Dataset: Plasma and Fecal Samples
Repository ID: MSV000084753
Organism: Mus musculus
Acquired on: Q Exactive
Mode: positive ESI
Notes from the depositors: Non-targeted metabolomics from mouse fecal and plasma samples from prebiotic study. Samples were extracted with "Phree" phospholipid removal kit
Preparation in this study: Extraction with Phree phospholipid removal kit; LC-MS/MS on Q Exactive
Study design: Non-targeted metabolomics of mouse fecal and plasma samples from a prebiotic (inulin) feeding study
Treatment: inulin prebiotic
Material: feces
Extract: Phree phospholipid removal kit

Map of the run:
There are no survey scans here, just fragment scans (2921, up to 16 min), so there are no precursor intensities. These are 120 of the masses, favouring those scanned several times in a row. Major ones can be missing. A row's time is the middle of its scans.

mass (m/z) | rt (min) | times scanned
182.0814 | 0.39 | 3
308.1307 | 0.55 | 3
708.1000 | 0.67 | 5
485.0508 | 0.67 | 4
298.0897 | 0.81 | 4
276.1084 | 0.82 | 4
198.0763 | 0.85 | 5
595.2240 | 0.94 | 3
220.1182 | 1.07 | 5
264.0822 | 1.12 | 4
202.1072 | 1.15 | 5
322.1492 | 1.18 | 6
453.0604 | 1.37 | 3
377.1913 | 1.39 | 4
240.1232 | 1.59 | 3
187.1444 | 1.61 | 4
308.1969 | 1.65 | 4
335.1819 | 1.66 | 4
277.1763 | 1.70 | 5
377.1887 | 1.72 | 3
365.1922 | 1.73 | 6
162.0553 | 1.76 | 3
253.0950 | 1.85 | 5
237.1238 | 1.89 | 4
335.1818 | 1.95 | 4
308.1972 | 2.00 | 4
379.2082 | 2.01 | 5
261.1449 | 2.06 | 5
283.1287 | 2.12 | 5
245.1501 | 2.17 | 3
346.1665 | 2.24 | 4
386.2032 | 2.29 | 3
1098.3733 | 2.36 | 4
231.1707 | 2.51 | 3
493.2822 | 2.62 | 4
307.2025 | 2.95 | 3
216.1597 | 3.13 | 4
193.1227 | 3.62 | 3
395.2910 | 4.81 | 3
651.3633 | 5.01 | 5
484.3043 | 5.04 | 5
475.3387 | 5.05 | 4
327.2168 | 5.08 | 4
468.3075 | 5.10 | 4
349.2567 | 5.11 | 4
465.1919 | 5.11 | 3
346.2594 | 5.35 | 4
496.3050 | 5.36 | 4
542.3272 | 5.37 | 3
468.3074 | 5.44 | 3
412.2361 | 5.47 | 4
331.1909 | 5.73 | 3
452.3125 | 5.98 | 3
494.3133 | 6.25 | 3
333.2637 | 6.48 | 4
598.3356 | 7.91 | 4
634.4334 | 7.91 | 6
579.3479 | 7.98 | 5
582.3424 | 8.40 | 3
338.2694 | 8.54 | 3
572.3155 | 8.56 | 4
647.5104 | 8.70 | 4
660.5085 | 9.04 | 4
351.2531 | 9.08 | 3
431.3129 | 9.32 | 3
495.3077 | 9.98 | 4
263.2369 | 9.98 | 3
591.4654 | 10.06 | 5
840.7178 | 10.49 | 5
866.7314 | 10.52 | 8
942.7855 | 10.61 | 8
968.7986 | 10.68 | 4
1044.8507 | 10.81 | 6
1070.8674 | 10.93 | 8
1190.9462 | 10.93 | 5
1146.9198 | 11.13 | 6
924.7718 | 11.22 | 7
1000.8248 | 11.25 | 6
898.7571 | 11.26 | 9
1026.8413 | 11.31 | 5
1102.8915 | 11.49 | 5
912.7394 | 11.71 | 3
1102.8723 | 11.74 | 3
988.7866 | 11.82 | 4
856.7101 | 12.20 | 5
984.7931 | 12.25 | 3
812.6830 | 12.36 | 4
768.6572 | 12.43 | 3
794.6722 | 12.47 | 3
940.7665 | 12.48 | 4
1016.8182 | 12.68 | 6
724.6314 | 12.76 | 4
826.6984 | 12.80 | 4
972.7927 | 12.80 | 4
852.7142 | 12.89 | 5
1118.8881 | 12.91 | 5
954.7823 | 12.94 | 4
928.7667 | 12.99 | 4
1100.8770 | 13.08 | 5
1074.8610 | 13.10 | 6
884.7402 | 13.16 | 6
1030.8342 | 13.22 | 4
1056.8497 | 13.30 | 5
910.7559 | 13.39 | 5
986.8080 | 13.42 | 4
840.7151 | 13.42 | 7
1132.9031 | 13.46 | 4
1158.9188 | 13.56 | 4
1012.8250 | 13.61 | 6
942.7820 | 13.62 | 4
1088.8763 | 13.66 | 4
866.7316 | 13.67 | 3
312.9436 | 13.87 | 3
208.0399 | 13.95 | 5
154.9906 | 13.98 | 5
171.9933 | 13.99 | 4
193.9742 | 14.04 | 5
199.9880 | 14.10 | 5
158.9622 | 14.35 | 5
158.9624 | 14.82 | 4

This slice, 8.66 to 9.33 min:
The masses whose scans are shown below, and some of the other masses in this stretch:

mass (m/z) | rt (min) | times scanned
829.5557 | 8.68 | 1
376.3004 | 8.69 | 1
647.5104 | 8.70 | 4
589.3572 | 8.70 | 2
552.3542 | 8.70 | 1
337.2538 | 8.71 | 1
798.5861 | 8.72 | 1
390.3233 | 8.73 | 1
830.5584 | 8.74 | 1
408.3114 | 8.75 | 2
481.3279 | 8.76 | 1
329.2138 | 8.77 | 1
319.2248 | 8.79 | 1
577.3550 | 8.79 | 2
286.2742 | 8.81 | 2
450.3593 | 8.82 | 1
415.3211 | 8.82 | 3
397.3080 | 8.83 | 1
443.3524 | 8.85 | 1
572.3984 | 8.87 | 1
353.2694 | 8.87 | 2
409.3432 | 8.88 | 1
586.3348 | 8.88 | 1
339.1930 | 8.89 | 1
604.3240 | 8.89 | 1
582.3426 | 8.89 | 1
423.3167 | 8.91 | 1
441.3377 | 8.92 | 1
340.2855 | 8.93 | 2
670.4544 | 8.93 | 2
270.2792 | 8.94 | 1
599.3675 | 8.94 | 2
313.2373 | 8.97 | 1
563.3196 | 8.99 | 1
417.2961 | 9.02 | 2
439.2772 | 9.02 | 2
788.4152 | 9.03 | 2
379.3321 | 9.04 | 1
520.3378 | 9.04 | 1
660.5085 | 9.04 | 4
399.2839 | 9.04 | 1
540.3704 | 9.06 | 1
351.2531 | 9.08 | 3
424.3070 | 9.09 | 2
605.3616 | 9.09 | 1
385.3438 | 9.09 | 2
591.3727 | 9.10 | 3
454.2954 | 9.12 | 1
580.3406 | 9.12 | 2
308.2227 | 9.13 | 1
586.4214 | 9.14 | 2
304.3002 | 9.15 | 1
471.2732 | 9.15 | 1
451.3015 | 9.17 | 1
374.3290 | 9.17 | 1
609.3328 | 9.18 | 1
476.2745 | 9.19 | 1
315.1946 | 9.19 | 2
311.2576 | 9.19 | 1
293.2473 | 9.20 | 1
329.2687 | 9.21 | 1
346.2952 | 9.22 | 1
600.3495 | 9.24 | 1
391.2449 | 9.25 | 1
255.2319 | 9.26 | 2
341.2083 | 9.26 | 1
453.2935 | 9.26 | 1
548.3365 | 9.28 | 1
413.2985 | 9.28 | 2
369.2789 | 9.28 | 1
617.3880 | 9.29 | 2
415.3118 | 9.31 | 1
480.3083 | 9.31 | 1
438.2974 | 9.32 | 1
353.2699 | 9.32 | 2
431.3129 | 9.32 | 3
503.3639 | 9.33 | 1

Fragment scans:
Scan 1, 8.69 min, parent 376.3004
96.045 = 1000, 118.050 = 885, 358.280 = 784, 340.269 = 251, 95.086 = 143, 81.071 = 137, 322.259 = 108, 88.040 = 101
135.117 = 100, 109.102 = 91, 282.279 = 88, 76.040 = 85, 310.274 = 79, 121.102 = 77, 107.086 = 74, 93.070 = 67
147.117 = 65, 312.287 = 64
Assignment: Low-mass fragments fit 147.117 C11H15+, 135.117 C10H15+, 121.102 C9H13+, 118.050 C4H8NO3+, 109.102 C8H13+, 107.086 C8H11+, 96.045 C5H6NO+, 95.086 C7H11+, 93.070 C7H9+, 88.040 C3H6NO2+, 81.071 C6H9+, 76.040 C2H6NO2+.

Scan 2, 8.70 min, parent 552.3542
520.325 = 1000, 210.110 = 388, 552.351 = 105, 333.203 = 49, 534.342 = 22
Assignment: Ion C28H51NNaO8+, likely [M+Na]+ of C28H51NO8; structure open.
Peak formulas, by exact mass:
210.110 C9H17NNaO3+
333.203 C18H30NaO4+
520.325 C27H47NNaO7+ (CH4O lost)
552.351 C28H51NNaO8+ precursor

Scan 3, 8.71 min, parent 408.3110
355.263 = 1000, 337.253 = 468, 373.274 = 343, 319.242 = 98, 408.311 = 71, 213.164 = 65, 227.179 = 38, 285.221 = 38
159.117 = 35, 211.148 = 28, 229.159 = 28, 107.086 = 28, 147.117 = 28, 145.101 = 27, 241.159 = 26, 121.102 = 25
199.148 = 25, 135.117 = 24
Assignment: Ion C24H42NO4+, likely [M+NH4]+ of C24H38O4; structure open. Likely class: Steroids and steroid derivatives.
Peak formulas, by exact mass:
213.164 C16H21+
319.242 C24H31+
337.253 C24H33O+
355.263 C24H35O2+ (2 H2O + NH3 lost)
373.274 C24H37O3+ (H2O + NH3 lost)
408.311 C24H42NO4+ precursor
Candidates for C24H38O4 [M+NH4]+, with the chance of each:
12alpha-hydroxy-3-oxo-5beta-cholan-24-oate, CC(CCC(=O)O)C1CCC2C3CCC4CC(=O)CCC4(C)C3CC(O)C12C (28%)
7alpha-hydroxy-3-oxo-5beta-cholan-24-oate, CC(CCC(=O)O)C1CCC2C3C(O)CC4CC(=O)CCC4(C)C3CCC12C (21%)
CC(CCC(=O)O)C1CCC2C3CC(=O)C4CC(O)CCC4(C)C3CCC12C (3%)
something else (48%)

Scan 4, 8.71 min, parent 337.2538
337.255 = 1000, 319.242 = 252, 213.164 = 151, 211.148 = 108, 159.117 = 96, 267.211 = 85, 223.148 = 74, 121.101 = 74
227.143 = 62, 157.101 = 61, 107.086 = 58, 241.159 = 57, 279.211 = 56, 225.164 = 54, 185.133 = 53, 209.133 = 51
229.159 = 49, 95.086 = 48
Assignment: The ion is C24H33O+.
Peak formulas, by exact mass:
95.086 C7H11+
107.086 C8H11+
121.101 C9H13+
157.101 C12H13+ (C12H20O lost)
159.117 C12H15+ (C12H18O lost)
185.133 C14H17+ (C10H16O lost)
209.133 C16H17+ (C8H16O lost)
211.148 C16H19+ (C8H14O lost)
213.164 C16H21+ (C8H12O lost)
223.148 C17H19+ (C7H14O lost)
225.164 C17H21+ (C7H12O lost)
227.143 C16H19O+ (C8H14 lost)
229.159 C16H21O+ (C8H12 lost)
241.159 C17H21O+ (C7H12 lost)
267.211 C20H27+ (C4H6O lost)
279.211 C21H27+ (C3H6O lost)
319.242 C24H31+ (H2O lost)
337.255 C24H33O+ precursor

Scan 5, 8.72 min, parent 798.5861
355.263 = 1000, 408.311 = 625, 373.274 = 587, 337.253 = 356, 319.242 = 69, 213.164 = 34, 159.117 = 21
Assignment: Appears at about the same time as scan 3, and together they fit one molecule, C24H38O4, as [M+NH4]+ there and [2M+NH4]+ here. [2M+NH4]+ of C24H38O4; a weak lead is 7alpha-hydroxy-3-oxo-5beta-cholan-24-oate, CC(CCC(=O)O)C1CCC2C3C(O)CC4CC(=O)CCC4(C)C3CCC12C or something close to it. This ion alone may not settle the call.
Peak formulas, by exact mass:
319.242 C24H31+
337.253 C24H33O+
355.263 C24H35O2+
373.274 C24H37O3+
408.311 C24H42NO4+

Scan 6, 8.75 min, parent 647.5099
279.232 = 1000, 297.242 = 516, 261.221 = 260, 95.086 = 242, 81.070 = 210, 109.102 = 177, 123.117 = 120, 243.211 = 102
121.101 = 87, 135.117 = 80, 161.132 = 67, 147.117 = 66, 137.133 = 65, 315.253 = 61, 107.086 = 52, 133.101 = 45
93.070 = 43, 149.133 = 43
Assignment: Ranked ion formulas (unconfirmed): C36H71O9+ 0.83. If right, neutral C36H70O9, [M+H]+. Under C36H71O9+: fragments: 315.253 C18H35O4+, 297.242 C18H33O3+, 279.232 C18H31O2+, 261.221 C18H29O+, 243.211 C18H27+, 161.132 C12H17+, 149.133 C11H17+, 147.117 C11H15+, 137.133 C10H17+, 135.117 C10H15+, 133.101 C10H13+, 123.117 C9H15+, 121.101 C9H13+, 109.102 C8H13+, 107.086 C8H11+, 95.086 C7H11+, 93.070 C7H9+, 81.070 C6H9+.

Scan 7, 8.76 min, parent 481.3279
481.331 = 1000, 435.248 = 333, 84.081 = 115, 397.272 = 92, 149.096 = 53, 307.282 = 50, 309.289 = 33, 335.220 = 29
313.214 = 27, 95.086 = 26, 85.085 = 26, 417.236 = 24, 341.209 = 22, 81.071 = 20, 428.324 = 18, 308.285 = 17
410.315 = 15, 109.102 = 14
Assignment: Low-mass fragments fit 95.086 C7H11+, 84.081 C5H10N+, 81.071 C6H9+. Commonly read as 84.081 (lysine or pipecolate immonium), though other structures fit.

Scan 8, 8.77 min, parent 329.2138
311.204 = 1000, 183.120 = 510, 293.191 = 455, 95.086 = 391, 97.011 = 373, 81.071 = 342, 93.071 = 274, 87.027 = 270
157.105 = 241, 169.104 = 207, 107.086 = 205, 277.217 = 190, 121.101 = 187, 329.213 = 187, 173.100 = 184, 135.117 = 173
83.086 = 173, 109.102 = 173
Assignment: The ion is C18H33O3S+.
Peak formulas, by exact mass:
81.071 C6H9+
83.086 C6H11+
87.027 C4H7S+
93.071 C7H9+
95.086 C7H11+
97.011 C5H5S+
107.086 C8H11+
109.102 C8H13+
121.101 C9H13+
135.117 C10H15+ (C8H18O3S lost)
157.105 C9H17S+ (C9H16O3 lost)
169.104 C10H17S+ (C8H16O3 lost)
173.100 C9H17OS+ (C9H16O2 lost)
183.120 C11H19S+ (C7H14O3 lost)
277.217 C18H29O2+
311.204 C18H31O2S+ (H2O lost)
329.213 C18H33O3S+ precursor

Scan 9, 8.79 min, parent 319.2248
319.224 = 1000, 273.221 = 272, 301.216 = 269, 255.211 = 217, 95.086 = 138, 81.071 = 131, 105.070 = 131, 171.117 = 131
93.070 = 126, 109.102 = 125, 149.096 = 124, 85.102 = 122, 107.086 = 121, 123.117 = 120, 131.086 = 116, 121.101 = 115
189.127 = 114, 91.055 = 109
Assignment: The ion is C18H32NaO3+. This ion alone may not settle the call.
Peak formulas, by exact mass:
81.071 C6H9+
85.102 C6H13+
91.055 C7H7+
93.070 C7H9+
95.086 C7H11+
105.070 C8H9+
107.086 C8H11+
109.102 C8H13+
121.101 C9H13+ (C9H19NaO3 lost)
123.117 C9H15+ (C9H17NaO3 lost)
131.086 C10H11+
149.096 C10H13O+
171.117 C13H15+
301.216 C18H30NaO2+ (H2O lost)
319.224 C18H32NaO3+ precursor

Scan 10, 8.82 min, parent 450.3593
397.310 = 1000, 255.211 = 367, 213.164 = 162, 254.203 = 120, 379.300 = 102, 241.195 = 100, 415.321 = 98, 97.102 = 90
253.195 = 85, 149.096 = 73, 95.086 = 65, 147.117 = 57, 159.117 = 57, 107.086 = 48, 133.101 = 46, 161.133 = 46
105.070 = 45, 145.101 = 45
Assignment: Ion C27H48NO4+, likely [M+NH4]+ of C27H44O4; structure open.
Peak formulas, by exact mass:
95.086 C7H11+
97.102 C7H13+
105.070 C8H9+
107.086 C8H11+
133.101 C10H13+
145.101 C11H13+
147.117 C11H15+
149.096 C10H13O+
159.117 C12H15+
161.133 C12H17+
213.164 C16H21+
241.195 C18H25+
379.300 C27H39O+
397.310 C27H41O2+ (2 H2O + NH3 lost)
415.321 C27H43O3+ (H2O + NH3 lost)
Candidates for C27H44O4 [M+NH4]+, with the chance of each:
3beta,7alpha-Dihydroxy-5-cholestenoate, CC(CCCC(C)C1CCC2C3C(O)C=C4CC(O)CCC4(C)C3CCC12C)C(=O)O (17%)
CC(CCCC(C)C1CCC2C3=CCC4CC(O)CCC4(C)C3CC(O)C21C)C(=O)O (in silico) (3%)
something else (80%)

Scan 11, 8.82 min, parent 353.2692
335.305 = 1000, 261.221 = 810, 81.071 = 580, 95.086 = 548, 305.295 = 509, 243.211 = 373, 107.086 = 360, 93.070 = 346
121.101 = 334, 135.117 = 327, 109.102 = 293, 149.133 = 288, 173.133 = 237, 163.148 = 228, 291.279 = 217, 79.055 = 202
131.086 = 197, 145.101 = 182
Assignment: Ion C21H37O4+, likely [M+H]+ of C21H36O4; structure open.
Peak formulas, by exact mass:
79.055 C6H7+
81.071 C6H9+
93.070 C7H9+
95.086 C7H11+
107.086 C8H11+
109.102 C8H13+
121.101 C9H13+
131.086 C10H11+
135.117 C10H15+
145.101 C11H13+
149.133 C11H17+
163.148 C12H19+ (C9H18O4 lost)
173.133 C13H17+
243.211 C18H27+
261.221 C18H29O+ (C3H8O3 lost)

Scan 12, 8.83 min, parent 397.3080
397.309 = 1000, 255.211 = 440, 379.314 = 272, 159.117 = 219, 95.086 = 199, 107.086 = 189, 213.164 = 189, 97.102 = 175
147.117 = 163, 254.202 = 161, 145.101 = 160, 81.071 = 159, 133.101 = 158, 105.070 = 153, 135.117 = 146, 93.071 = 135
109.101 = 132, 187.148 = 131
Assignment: The ion is C27H41O2+. Likely class: Steroids and steroid derivatives. This scan alone may not settle the call.
Peak formulas, by exact mass:
81.071 C6H9+
93.071 C7H9+
95.086 C7H11+
97.102 C7H13+
105.070 C8H9+
107.086 C8H11+
109.101 C8H13+
133.101 C10H13+
135.117 C10H15+
145.101 C11H13+
147.117 C11H15+
159.117 C12H15+
187.148 C14H19+
213.164 C16H21+ (C11H20O2 lost)
254.202 C19H26+•
255.211 C19H27+ (C8H14O2 lost)
397.309 C27H41O2+ precursor

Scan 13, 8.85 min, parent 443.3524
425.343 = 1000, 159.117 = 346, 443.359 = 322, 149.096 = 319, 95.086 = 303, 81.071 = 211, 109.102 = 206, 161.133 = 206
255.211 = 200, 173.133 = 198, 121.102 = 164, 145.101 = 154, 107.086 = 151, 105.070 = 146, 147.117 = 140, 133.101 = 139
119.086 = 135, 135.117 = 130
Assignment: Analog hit: 7alpha-Hydroxycholesterol | CC(C)CCCC(C)C1CCC2C3C(O)C=C4CC(O)CCC4(C)C3CCC12C | [M+H-H2O]+ | delta +58.0055 | +C2H2O2. That gives C29H47O3+. The scaffold is a hypothesis.
Peak formulas, by exact mass:
81.071 C6H9+
95.086 C7H11+
105.070 C8H9+
107.086 C8H11+
109.102 C8H13+
119.086 C9H11+
121.102 C9H13+
133.101 C10H13+
135.117 C10H15+
145.101 C11H13+
147.117 C11H15+
159.117 C12H15+
161.133 C12H17+
173.133 C13H17+
255.211 C19H27+ (C10H20O3 lost)
425.343 C29H45O2+ (H2O lost)

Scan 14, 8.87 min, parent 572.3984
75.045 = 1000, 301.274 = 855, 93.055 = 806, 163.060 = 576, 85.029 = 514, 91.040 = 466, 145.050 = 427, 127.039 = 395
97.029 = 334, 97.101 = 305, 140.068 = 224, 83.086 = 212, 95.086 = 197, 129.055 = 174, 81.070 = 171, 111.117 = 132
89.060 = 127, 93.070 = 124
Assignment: Low-mass fragments fit 129.055 C6H9O3+, 111.117 C8H15+, 97.101 C7H13+, 97.029 C5H5O2+, 95.086 C7H11+, 93.070 C7H9+, 93.055 C3H9O3+, 91.040 C3H7O3+, 89.060 C4H9O2+, 85.029 C4H5O2+, 83.086 C6H11+, 81.070 C6H9+, 75.045 C3H7O2+.

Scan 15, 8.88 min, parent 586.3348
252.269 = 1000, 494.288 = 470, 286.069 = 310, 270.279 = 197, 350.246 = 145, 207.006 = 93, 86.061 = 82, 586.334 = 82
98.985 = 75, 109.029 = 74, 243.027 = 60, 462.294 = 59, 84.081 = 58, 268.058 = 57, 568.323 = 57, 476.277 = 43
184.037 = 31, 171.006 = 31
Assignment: Ranked ion formulas (unconfirmed): C26H53NO11P+ 0.77; C31H49NNaO8+ 0.23. If right, neutral C26H52NO11P, [M+H]+. Under C26H53NO11P+: assigned ions: 568.323 C26H51NO10P+, 494.288 C23H45NO8P+, 476.277 C23H43NO7P+, 350.246 C17H37NO4P+, 286.069 C8H17NO8P+, 270.279 C17H36NO+, 268.058 C8H15NO7P+, 252.269 C17H34N+, 243.027 C6H12O8P+, 207.006 C6H8O6P+, 109.029 C6H5O2+, 98.985 H4O4P+, 86.061 C4H8NO+, 84.081 C5H10N+.

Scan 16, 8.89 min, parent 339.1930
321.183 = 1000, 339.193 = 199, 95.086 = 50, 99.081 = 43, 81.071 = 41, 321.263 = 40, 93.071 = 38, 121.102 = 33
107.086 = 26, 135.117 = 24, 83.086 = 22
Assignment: Ion C20H28NaO3+, likely [M+Na]+ of C20H28O3; structure open.
Peak formulas, by exact mass:
81.071 C6H9+
95.086 C7H11+
99.081 C6H11O+
321.183 C20H26NaO2+ (H2O lost)
339.193 C20H28NaO3+ precursor

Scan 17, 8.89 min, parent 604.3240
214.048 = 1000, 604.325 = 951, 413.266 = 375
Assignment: Ion C34H47NNaO7+, likely [M+Na]+ of C34H47NO7; structure open.
Peak formulas, by exact mass:
214.048 C10H9NNaO3+
413.266 C24H38NaO4+ (C10H9NO3 lost)
604.325 C34H47NNaO7+ precursor
Candidates for C34H47NO7 [M+Na]+, with the chance of each:
CC(CCC(=O)O)C1CCC2C3C(O)CC4CC(OC(=O)CC5C(=O)Nc6ccccc65)CCC4(C)C3CC(O)C12C (in silico) (20%)
something else (80%)

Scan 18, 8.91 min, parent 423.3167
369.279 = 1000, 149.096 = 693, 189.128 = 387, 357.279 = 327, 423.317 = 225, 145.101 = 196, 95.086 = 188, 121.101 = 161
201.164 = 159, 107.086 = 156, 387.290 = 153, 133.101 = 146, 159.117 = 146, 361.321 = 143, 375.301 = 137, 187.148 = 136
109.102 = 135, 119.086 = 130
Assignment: Low-mass fragments fit 159.117 C12H15+, 145.101 C11H13+, 133.101 C10H13+, 121.101 C9H13+, 119.086 C9H11+, 109.102 C8H13+, 107.086 C8H11+, 95.086 C7H11+.

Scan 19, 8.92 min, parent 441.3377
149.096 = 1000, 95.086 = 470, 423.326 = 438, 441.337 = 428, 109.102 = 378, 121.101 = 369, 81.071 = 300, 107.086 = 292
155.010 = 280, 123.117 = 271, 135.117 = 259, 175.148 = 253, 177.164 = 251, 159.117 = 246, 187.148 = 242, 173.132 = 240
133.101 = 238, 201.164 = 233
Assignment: Level 3: related to the [M+H-2H2O]+ ion of Obeticholic acid, CCC1C(O)C2C3CCC(C(C)CCC(=O)O)C3(C)CCC2C2(C)CCC(O)CC12, with +C3H4O (+56.0262 Da). Ion formula C29H45O3+. The scaffold is a hypothesis.
Peak formulas, by exact mass:
81.071 C6H9+
95.086 C7H11+
107.086 C8H11+
109.102 C8H13+
121.101 C9H13+
123.117 C9H15+
133.101 C10H13+
135.117 C10H15+
149.096 C10H13O+
159.117 C12H15+
173.132 C13H17+
175.148 C13H19+
177.164 C13H21+
187.148 C14H19+
201.164 C15H21+
441.337 C29H45O3+ precursor

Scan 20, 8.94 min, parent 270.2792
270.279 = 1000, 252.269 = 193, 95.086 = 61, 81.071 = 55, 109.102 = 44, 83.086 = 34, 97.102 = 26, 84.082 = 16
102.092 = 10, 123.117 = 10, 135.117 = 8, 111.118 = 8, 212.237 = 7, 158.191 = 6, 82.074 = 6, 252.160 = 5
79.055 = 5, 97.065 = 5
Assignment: The ion is C17H36NO+.
Peak formulas, by exact mass:
81.071 C6H9+
83.086 C6H11+ (C11H25NO lost)
84.082 C5H10N+ (C12H26O lost)
95.086 C7H11+
97.102 C7H13+ (C10H23NO lost)
102.092 C5H12NO+ (C12H24 lost)
109.102 C8H13+
111.118 C8H15+ (C9H21NO lost)
123.117 C9H15+
135.117 C10H15+
252.269 C17H34N+ (H2O lost)
270.279 C17H36NO+ precursor

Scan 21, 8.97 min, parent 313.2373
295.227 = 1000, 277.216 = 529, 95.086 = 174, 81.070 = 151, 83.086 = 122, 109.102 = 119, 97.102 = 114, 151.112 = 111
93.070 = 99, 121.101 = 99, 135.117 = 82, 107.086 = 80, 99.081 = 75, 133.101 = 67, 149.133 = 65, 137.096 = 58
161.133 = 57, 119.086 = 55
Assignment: Level 3: related to FA 18:2, with +O2 (+31.9898 Da). Formula C18H32O4, [M+H]+. Probably two more oxygens; the site is not known. The scaffold is a hypothesis.
Peak formulas, by exact mass:
81.070 C6H9+
83.086 C6H11+
93.070 C7H9+
95.086 C7H11+
97.102 C7H13+
99.081 C6H11O+
107.086 C8H11+
109.102 C8H13+
119.086 C9H11+
121.101 C9H13+ (C9H20O4 lost)
133.101 C10H13+
135.117 C10H15+ (C8H18O4 lost)
137.096 C9H13O+ (C9H20O3 lost)
149.133 C11H17+ (C7H16O4 lost)
151.112 C10H15O+ (C8H18O3 lost)
161.133 C12H17+
277.216 C18H29O2+ (2 H2O lost)
295.227 C18H31O3+ (H2O lost)

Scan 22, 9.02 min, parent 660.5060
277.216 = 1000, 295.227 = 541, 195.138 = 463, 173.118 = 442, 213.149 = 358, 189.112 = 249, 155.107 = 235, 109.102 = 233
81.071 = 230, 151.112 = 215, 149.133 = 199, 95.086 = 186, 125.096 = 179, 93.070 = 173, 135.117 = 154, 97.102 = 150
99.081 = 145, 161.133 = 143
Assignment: Ion formula probably C36H70NO9+. This ion alone may not settle the call.
Peak formulas, by exact mass:
81.071 C6H9+
93.070 C7H9+
95.086 C7H11+
97.102 C7H13+
99.081 C6H11O+
109.102 C8H13+
125.096 C8H13O+
135.117 C10H15+
149.133 C11H17+
151.112 C10H15O+
155.107 C9H15O2+
161.133 C12H17+
173.118 C9H17O3+
189.112 C9H17O4+
195.138 C12H19O2+
213.149 C12H21O3+
277.216 C18H29O2+
295.227 C18H31O3+

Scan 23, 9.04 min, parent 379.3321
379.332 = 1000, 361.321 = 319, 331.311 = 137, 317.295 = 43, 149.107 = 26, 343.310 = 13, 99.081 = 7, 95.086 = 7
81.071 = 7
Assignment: The ion is C23H43N2O2+.
Peak formulas, by exact mass:
149.107 C9H13N2+
317.295 C21H37N2+ (C2H6O2 lost)
331.311 C22H39N2+ (CH4O2 lost)
343.310 C23H39N2+ (2 H2O lost)
361.321 C23H41N2O+ (H2O lost)
379.332 C23H43N2O2+ precursor

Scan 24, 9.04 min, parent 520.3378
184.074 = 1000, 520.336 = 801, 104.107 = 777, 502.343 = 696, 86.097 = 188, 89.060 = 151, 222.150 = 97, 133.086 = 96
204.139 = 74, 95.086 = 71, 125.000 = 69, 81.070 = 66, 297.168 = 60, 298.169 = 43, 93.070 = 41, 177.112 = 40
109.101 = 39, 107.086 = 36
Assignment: LPC 18:2, C26H50NO7P, [M+H]+; lysophosphatidylcholine by its class-specific fragments.
Peak formulas, by exact mass:
81.070 C6H9+
86.097 C5H12N+
93.070 C7H9+
95.086 C7H11+
104.107 C5H14NO+
125.000 C2H6O4P+
184.074 C5H15NO4P+
204.139 C13H18NO+
222.150 C13H20NO2+
520.336 C26H51NO7P+ precursor

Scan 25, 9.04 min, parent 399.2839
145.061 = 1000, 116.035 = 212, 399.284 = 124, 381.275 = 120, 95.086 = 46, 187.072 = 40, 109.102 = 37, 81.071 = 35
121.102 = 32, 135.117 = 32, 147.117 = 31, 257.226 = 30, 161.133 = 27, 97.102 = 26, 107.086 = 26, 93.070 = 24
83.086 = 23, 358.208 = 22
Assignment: The ion is C21H39N2O5+. Likely class: Carboxylic acids and derivatives.
Peak formulas, by exact mass:
95.086 C7H11+
116.035 C4H6NO3+
145.061 C5H9N2O3+
381.275 C21H37N2O4+ (H2O lost)
399.284 C21H39N2O5+ precursor

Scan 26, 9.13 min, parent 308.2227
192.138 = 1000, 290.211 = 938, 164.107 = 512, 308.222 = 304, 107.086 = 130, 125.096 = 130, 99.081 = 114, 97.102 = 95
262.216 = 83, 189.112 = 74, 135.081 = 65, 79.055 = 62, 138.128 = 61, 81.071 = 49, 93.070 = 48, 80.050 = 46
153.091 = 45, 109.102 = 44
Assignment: Ion C18H30NO3+, likely [M+H]+ of C18H29NO3; structure open.
Peak formulas, by exact mass:
79.055 C6H7+
80.050 C5H6N+
81.071 C6H9+
93.070 C7H9+
97.102 C7H13+
99.081 C6H11O+
107.086 C8H11+
109.102 C8H13+ (C10H17NO3 lost)
125.096 C8H13O+ (C10H17NO2 lost)
135.081 C9H11O+ (C9H19NO2 lost)
138.128 C9H16N+ (C9H14O3 lost)
153.091 C9H13O2+ (C9H17NO lost)
164.107 C10H14NO+ (C8H16O2 lost)
192.138 C12H18NO+ (C6H12O2 lost)
262.216 C17H28NO+ (CH2O2 lost)
290.211 C18H28NO2+ (H2O lost)
308.222 C18H30NO3+ precursor
Candidates for C18H29NO3 [M+H]+, with the chance of each:
CCCCCc1ccc(C(=O)CCCCCCCC(=O)O)[nH]1 (in silico) (19%)
something else (81%)

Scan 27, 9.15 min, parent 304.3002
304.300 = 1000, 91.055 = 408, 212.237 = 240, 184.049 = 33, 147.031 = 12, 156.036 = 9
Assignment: The ion is C21H38N+. Likely class: Benzene and substituted derivatives.
Peak formulas, by exact mass:
91.055 C7H7+
212.237 C14H30N+ (C7H8 lost)
304.300 C21H38N+ precursor

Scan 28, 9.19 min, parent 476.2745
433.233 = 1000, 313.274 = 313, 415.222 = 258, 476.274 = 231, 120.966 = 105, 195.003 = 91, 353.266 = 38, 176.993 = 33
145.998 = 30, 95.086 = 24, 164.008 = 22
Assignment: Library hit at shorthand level: LPE 16:0 | C21H44NO7P | [M+Na]+. The spectrum gives chain length, not branching or attachment site. Compound class: lysophosphatidylethanolamine.
Peak formulas, by exact mass:
95.086 C7H11+
145.998 C2H6NNaO3P+
164.008 C2H8NNaO4P+
176.993 C3H7NaO5P+
195.003 C3H9NaO6P+
313.274 C19H37O3+ (C2H7NNaO4P lost)
353.266 C19H38NaO4+ (C2H6NO3P lost)
415.222 C19H37NaO6P+ (C2H7NO lost)
433.233 C19H39NaO7P+ (C2H5N lost)
476.274 C21H44NNaO7P+ precursor

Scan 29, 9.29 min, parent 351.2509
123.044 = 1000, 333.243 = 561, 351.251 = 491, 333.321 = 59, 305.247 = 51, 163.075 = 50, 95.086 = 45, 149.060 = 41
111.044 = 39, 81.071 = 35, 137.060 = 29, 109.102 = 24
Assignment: Ion C19H36NaO4+, likely [M+Na]+ of C19H36O4; structure open. This ion alone may not settle the call.
Peak formulas, by exact mass:
95.086 C7H11+
123.044 C7H7O2+
305.247 C18H34NaO2+ (CH2O2 lost)
351.251 C19H36NaO4+ precursor

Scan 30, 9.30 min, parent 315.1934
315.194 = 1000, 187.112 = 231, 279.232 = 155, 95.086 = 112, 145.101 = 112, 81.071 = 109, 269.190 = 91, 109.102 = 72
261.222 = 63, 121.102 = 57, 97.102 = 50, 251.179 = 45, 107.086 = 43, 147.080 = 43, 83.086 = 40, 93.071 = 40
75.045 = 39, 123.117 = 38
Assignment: The ion is C18H28NaO3+. Likely class: Fatty Acyls. This ion alone may not settle the call.
Peak formulas, by exact mass:
75.045 C3H7O2+
81.071 C6H9+
83.086 C6H11+
93.071 C7H9+
95.086 C7H11+
97.102 C7H13+
107.086 C8H11+
109.102 C8H13+
121.102 C9H13+ (C9H15NaO3 lost)
123.117 C9H15+ (C9H13NaO3 lost)
145.101 C11H13+ (C7H15NaO3 lost)
147.080 C10H11O+ (C8H17NaO2 lost)
187.112 C13H15O+
315.194 C18H28NaO3+ precursor

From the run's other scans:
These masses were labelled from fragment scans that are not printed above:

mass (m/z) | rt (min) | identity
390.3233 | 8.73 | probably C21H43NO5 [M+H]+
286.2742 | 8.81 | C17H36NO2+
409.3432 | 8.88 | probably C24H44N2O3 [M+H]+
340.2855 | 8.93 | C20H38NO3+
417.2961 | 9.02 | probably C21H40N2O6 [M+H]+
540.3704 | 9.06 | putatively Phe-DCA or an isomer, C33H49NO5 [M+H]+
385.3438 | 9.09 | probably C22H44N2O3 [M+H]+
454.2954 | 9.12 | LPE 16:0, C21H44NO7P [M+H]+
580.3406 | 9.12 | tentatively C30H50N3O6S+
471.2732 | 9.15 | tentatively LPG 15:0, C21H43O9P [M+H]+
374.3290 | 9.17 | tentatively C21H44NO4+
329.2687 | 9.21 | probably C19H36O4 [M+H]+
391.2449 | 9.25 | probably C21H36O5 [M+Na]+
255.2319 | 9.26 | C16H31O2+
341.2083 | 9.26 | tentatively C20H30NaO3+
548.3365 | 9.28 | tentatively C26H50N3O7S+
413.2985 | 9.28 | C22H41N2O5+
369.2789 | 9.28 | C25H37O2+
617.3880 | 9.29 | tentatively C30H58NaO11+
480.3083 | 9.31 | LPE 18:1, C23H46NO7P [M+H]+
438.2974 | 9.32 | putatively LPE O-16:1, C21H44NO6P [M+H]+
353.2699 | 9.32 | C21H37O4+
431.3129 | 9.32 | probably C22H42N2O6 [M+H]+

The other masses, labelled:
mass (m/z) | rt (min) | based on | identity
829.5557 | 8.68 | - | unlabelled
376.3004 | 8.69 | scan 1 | unlabelled
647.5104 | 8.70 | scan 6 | unlabelled
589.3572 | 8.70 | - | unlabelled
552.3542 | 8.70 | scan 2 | probably C28H51NO8 [M+Na]+
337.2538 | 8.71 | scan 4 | C24H33O+
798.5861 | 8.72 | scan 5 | tentatively 7alpha-hydroxy-3-oxo-5beta-cholan-24-oate or an isomer, C24H38O4 [2M+NH4]+
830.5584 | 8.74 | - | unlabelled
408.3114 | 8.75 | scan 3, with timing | probably [M+NH4]+ of the molecule that gives 798.5861 (tentatively 7alpha-hydroxy-3-oxo-5beta-cholan-24-oate or an isomer)
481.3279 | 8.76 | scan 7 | unlabelled
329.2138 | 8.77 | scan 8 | C18H33O3S+
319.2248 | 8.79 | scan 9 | probably C18H32NaO3+
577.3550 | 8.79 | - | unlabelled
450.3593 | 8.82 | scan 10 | probably C27H44O4 [M+NH4]+
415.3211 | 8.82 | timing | probably [M+H-H2O]+ of the molecule that gives 450.3593 (C27H44O4)
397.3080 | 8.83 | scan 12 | probably C27H41O2+
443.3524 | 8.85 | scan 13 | C29H47O3+
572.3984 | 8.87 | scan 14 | unlabelled
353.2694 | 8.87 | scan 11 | probably C21H36O4 [M+H]+
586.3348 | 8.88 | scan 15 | unlabelled
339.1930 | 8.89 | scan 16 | probably C20H28O3 [M+Na]+
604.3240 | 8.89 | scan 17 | probably C34H47NO7 [M+Na]+
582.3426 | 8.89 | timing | probably [M+H]+ of the molecule that gives 604.3240 (C34H47NO7)
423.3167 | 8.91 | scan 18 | unlabelled
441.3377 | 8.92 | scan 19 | C29H45O3+
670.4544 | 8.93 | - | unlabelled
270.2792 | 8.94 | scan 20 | C17H36NO+
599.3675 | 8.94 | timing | probably [M+NH4]+ of the molecule that gives 604.3240 (C34H47NO7)
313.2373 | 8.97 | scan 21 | probably C18H32O4 [M+H]+
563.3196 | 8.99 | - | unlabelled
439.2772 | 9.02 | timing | probably [M+Na]+ of the molecule that gives 417.2961 (C21H40N2O6)
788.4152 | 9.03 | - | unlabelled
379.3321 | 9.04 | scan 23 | C23H43N2O2+
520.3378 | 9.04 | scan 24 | LPC 18:2, C26H50NO7P [M+H]+
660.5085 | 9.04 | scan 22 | tentatively C36H70NO9+
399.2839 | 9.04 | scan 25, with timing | probably [M+H-H2O]+ of the molecule that gives 417.2961 (C21H40N2O6)
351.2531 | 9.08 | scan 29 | probably C19H36O4 [M+Na]+
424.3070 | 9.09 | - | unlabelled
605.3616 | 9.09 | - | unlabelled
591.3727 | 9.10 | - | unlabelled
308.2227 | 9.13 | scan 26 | probably C18H29NO3 [M+H]+
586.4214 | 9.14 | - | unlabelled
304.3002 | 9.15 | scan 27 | C21H38N+
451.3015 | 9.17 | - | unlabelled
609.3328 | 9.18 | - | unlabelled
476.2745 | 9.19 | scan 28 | putatively LPE 16:0, C21H44NO7P [M+Na]+
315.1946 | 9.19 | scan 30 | probably C18H28NaO3+
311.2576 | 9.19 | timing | probably [M+H-H2O]+ of the molecule that gives 329.2687 (C19H36O4)
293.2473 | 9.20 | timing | probably [M+H-2H2O]+ of the molecule that gives 329.2687 (C19H36O4)
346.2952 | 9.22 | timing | probably [M+NH4]+ of the molecule that gives 329.2687 (C19H36O4)
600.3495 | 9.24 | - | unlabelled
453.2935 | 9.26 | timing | probably [M+Na]+ of the molecule that gives 431.3129 (C22H42N2O6)
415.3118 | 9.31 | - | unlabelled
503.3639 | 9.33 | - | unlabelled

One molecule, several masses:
- At 8.72 min, 2 masses probably come from one molecule, tentatively 7alpha-hydroxy-3-oxo-5beta-cholan-24-oate or an isomer (C24H38O4): 798.5861 [2M+NH4]+ and 408.3114 [M+NH4]+.
- At 8.82 min, 2 masses probably come from one molecule, C27H44O4: 450.3593 [M+NH4]+ and 415.3211 [M+H-H2O]+.
- At 8.89 min, 3 masses probably come from one molecule, C34H47NO7: 604.3240 [M+Na]+, 582.3426 [M+H]+ and 599.3675 [M+NH4]+.
- At 9.02 min, 3 masses probably come from one molecule, C21H40N2O6: 417.2961 [M+H]+, 439.2772 [M+Na]+ and 399.2839 [M+H-H2O]+.
- At 9.21 min, 4 masses probably come from one molecule, C19H36O4: 329.2687 [M+H]+, 346.2952 [M+NH4]+, 311.2576 [M+H-H2O]+ and 293.2473 [M+H-2H2O]+.
- At 9.32 min, 2 masses probably come from one molecule, C22H42N2O6: 431.3129 [M+H]+ and 453.2935 [M+Na]+.